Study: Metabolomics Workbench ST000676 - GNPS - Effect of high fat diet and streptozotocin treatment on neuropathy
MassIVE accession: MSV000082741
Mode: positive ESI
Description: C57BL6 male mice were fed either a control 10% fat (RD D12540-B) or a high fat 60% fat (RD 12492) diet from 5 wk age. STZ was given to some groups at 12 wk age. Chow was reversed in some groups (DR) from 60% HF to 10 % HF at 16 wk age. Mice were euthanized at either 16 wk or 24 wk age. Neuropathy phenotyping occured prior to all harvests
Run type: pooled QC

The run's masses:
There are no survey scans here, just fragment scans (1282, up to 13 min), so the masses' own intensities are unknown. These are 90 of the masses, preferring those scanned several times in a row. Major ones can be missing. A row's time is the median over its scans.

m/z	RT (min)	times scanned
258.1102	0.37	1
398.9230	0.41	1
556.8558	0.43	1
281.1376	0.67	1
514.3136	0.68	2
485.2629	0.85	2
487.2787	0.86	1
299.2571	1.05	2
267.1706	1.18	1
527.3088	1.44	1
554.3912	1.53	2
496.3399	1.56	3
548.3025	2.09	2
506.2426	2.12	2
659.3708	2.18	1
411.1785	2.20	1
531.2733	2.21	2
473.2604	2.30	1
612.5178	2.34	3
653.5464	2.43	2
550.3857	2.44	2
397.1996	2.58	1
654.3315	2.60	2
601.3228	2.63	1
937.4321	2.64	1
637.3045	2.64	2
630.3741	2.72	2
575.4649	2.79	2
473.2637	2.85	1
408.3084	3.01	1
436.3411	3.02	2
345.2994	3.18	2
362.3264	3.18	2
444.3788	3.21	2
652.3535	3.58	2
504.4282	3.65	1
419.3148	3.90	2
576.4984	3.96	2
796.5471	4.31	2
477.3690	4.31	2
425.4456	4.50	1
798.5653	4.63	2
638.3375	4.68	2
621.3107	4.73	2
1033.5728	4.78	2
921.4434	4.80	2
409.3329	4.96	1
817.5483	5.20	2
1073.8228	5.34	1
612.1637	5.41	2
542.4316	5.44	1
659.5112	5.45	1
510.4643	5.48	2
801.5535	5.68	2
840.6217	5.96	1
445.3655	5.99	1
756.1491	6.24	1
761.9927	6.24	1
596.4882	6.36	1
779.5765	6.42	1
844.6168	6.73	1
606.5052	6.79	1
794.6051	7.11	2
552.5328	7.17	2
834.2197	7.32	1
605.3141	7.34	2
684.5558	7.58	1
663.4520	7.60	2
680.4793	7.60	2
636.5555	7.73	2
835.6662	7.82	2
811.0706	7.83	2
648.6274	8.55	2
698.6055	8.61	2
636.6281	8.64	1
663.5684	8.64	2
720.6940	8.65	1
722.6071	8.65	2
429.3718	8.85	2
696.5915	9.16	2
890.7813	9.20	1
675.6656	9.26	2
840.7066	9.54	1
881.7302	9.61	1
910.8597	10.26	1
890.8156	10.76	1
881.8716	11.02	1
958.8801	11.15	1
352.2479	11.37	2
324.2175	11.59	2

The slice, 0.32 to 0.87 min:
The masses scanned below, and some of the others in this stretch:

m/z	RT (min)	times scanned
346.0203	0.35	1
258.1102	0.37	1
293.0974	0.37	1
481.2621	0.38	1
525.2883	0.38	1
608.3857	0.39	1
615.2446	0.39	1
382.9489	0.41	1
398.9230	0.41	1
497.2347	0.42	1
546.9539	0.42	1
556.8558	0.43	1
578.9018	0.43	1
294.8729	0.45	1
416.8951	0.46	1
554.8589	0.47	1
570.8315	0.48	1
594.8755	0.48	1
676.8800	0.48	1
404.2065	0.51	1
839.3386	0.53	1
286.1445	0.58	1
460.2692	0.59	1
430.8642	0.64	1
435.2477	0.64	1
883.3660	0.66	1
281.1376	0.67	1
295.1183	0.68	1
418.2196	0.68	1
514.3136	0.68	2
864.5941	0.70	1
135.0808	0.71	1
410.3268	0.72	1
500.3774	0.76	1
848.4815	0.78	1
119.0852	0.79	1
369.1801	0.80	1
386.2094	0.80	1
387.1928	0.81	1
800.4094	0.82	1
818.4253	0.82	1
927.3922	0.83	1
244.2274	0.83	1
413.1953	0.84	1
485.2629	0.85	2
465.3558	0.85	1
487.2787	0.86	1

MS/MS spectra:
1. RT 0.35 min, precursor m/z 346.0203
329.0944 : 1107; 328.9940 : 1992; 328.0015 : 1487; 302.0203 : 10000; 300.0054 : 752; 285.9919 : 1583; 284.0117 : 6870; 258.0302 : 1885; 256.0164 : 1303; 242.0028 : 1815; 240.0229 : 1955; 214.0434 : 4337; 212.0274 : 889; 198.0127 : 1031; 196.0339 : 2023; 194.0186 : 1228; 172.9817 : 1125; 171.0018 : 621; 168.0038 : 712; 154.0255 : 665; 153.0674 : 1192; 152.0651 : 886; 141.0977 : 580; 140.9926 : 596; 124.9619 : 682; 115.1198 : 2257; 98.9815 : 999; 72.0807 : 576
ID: Mass differences fit NH3 to 328.9940. Fragments with one fitting formula: 72.0807 C4H10N+. No confident formula. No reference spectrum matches.

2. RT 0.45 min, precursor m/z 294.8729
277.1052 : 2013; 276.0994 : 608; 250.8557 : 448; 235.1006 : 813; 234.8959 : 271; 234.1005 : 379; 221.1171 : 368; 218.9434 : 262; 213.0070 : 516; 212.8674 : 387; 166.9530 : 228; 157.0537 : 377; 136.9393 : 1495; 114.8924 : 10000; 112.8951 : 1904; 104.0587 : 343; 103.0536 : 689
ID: Likely inorganic or metal-containing ion.

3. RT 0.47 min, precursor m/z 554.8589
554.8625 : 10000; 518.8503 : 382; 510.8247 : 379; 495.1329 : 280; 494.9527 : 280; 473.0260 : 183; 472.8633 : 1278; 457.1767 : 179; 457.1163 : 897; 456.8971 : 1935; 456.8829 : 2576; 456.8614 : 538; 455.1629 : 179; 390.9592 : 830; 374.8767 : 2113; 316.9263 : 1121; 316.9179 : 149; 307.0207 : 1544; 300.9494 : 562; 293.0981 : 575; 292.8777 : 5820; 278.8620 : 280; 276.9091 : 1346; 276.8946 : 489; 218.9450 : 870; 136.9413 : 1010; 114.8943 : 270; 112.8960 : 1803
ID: Likely inorganic or metal-containing ion. This scan alone may not settle the call.

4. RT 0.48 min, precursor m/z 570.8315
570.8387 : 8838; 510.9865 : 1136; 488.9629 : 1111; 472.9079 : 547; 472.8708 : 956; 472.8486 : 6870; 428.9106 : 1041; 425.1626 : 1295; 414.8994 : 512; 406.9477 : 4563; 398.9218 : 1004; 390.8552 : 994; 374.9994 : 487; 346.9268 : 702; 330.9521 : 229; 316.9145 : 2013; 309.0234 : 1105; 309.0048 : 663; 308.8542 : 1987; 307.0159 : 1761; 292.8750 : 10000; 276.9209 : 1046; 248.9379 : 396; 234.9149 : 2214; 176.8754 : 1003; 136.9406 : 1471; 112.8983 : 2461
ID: Likely inorganic or metal-containing ion.

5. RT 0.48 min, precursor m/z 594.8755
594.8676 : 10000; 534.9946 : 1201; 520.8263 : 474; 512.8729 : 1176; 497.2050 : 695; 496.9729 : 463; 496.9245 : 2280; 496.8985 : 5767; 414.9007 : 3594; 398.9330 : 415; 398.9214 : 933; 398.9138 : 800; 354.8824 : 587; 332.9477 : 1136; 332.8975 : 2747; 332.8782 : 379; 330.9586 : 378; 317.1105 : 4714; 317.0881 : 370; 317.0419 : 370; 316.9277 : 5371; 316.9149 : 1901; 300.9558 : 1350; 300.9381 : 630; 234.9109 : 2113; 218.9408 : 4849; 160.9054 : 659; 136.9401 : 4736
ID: Likely inorganic or metal-containing ion. This scan alone may not settle the call.

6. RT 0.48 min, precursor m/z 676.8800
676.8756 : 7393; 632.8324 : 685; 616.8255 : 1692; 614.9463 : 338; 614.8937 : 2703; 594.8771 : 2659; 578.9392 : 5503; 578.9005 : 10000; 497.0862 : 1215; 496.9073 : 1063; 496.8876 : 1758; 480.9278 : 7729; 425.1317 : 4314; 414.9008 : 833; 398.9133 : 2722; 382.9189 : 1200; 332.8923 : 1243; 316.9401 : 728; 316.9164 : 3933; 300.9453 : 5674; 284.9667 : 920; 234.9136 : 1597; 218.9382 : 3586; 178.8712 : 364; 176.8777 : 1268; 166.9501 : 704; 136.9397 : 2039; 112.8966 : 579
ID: Likely inorganic or metal-containing ion. This scan alone may not settle the call.

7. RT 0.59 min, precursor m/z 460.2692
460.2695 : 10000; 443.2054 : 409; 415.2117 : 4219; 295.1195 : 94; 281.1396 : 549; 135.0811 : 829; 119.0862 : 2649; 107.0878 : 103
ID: Best ion formula, uncertain: C26H38NO6+.
Peak formulas, by exact mass: m/z 460.2695 precursor; m/z 415.2117 C24H31O6+ (C2H7N lost); m/z 281.1396 C15H21O5+; m/z 135.0811 C9H11O+; m/z 119.0862 C9H11+

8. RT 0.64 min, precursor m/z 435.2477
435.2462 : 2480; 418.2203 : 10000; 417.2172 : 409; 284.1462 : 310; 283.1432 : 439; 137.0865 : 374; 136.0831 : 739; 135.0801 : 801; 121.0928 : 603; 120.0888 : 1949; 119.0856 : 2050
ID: Mass differences fit NH3 to 418.2203. Fragments with one fitting formula: 119.0856 C9H11+. No confident formula. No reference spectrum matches.

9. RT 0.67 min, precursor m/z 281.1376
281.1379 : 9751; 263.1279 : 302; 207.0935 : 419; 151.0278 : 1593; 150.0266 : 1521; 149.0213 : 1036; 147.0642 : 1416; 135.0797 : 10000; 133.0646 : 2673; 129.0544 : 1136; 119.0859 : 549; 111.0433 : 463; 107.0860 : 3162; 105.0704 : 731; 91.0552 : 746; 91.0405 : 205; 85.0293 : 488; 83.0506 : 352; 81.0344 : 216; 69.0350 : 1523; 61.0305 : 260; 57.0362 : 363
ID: Ion C15H21O5+, likely [M+H]+ of C15H20O5; structure open.
Peak formulas, by exact mass: m/z 281.1379 precursor; m/z 147.0642 C6H11O4+; m/z 135.0797 C9H11O+; m/z 133.0646 C9H9O+; m/z 129.0544 C6H9O3+; m/z 119.0859 C9H11+; m/z 111.0433 C6H7O2+; m/z 107.0860 C8H11+; m/z 105.0704 C8H9+; m/z 91.0552 C7H7+; m/z 85.0293 C4H5O2+

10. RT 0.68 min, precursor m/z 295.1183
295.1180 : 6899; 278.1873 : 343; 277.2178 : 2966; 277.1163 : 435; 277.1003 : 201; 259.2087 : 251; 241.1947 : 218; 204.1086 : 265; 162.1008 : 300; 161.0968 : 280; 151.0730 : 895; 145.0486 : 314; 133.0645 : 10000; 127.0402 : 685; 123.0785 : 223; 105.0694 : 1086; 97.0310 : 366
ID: The ion is C15H19O6+. This scan alone may not settle the call.
Peak formulas, by exact mass: m/z 295.1180 precursor; m/z 133.0645 C9H9O+; m/z 105.0694 C8H9+

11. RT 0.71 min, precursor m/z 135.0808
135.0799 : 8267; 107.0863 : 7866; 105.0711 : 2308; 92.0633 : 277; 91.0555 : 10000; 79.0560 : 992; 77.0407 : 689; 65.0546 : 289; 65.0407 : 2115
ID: Best ion formula, uncertain: C9H11O+. This scan alone may not settle the call.

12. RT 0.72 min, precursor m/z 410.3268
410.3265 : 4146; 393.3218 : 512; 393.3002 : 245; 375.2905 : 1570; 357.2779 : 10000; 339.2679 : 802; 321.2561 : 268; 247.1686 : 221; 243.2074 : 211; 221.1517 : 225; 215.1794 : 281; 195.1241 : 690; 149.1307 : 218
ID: ChenoDeoxyCholic acid, CC(CCC(=O)O)C1CCC2C3C(O)CC4CC(O)CCC4(C)C3CCC12C or a close isomer (C24H40O4, [M+NH4]+). Likely class: Steroids and steroid derivatives.
Peak formulas, by exact mass: m/z 410.3265 precursor; m/z 375.2905 C24H39O3+ (H2O + NH3 lost); m/z 357.2779 C24H37O2+ (2 H2O + NH3 lost); m/z 339.2679 C24H35O+

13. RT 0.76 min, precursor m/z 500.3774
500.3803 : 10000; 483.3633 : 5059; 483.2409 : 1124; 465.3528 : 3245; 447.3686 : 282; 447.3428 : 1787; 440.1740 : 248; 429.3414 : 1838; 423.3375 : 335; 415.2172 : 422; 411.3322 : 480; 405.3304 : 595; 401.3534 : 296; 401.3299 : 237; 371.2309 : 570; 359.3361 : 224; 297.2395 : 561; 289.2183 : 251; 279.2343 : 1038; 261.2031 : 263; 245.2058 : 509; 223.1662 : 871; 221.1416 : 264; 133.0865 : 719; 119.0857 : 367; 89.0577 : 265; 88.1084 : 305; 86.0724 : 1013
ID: Best ion formula, uncertain: C24H54NO9+. This spectrum alone may not be enough to confirm it.

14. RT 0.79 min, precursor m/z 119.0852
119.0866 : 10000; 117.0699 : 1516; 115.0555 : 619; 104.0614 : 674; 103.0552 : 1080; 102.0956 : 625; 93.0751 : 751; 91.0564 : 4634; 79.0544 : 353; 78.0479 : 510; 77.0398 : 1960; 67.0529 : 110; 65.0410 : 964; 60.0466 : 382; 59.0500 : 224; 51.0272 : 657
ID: The ion is C9H11+. May be an in-source fragment.

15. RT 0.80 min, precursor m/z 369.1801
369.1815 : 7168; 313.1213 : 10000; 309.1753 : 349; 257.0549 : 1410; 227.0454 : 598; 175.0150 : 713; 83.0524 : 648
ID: Best ion formula, uncertain: C21H25N2O4+. This scan alone may not settle the call.

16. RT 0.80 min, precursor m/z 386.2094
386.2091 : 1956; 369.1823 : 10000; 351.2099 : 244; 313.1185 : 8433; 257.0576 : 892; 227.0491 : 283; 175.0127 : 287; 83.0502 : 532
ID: Best ion formula, uncertain: C19H33NO5P+.
Peak formulas, by exact mass: m/z 386.2091 precursor; m/z 369.1823 C19H30O5P+ (NH3 lost); m/z 313.1185 C15H22O5P+ (C4H11N lost); m/z 257.0576 C11H14O5P+

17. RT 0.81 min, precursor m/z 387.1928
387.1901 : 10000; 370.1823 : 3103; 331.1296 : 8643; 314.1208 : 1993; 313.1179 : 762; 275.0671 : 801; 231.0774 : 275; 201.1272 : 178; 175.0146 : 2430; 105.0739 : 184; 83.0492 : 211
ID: Best ion formula, uncertain: C21H27N2O5+. This scan alone may not settle the call.
Peak formulas, by exact mass: m/z 387.1901 precursor; m/z 331.1296 C17H19N2O5+ (C4H8 lost); m/z 313.1179 C17H17N2O4+ (C4H10O lost); m/z 275.0671 C13H11N2O5+

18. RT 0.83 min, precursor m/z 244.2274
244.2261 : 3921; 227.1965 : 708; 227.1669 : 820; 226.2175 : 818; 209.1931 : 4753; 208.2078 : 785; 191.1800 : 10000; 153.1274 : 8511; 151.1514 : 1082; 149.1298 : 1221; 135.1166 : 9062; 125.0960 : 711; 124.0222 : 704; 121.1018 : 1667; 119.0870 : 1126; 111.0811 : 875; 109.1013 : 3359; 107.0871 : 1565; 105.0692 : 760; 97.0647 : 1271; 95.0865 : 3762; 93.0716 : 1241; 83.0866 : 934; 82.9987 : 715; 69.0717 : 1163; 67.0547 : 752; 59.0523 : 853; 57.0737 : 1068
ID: Best ion formula, uncertain: C14H30NO2+. This scan alone may not settle the call.

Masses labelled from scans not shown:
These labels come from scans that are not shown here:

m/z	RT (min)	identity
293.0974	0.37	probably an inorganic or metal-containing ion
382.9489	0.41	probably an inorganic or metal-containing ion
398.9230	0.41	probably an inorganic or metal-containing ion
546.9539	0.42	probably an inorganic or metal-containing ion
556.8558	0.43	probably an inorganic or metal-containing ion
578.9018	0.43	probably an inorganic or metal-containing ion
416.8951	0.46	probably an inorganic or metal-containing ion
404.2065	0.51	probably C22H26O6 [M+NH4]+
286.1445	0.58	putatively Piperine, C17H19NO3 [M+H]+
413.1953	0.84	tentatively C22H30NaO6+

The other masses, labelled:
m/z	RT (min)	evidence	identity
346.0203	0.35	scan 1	unknown
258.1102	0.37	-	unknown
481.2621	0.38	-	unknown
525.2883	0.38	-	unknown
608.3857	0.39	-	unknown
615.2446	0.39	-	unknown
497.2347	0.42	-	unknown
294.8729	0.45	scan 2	probably an inorganic or metal-containing ion
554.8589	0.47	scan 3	probably an inorganic or metal-containing ion
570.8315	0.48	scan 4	probably an inorganic or metal-containing ion
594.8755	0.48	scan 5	probably an inorganic or metal-containing ion
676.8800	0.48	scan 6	probably an inorganic or metal-containing ion
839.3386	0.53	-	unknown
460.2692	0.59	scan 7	tentatively C26H38NO6+
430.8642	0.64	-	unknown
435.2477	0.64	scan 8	unknown
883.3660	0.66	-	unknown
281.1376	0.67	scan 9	probably C15H20O5 [M+H]+
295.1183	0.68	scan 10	probably C15H19O6+
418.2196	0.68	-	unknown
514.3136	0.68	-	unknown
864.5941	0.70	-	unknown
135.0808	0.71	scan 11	tentatively C9H11O+
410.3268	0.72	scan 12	ChenoDeoxyCholic acid or an isomer, C24H40O4 [M+NH4]+
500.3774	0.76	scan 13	tentatively C24H54NO9+
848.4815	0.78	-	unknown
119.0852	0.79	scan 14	probably C9H11+
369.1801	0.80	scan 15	tentatively C21H25N2O4+
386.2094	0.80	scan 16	tentatively C19H33NO5P+
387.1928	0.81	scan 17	tentatively C21H27N2O5+
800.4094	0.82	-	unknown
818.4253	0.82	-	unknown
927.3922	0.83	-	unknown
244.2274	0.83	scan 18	tentatively C14H30NO2+
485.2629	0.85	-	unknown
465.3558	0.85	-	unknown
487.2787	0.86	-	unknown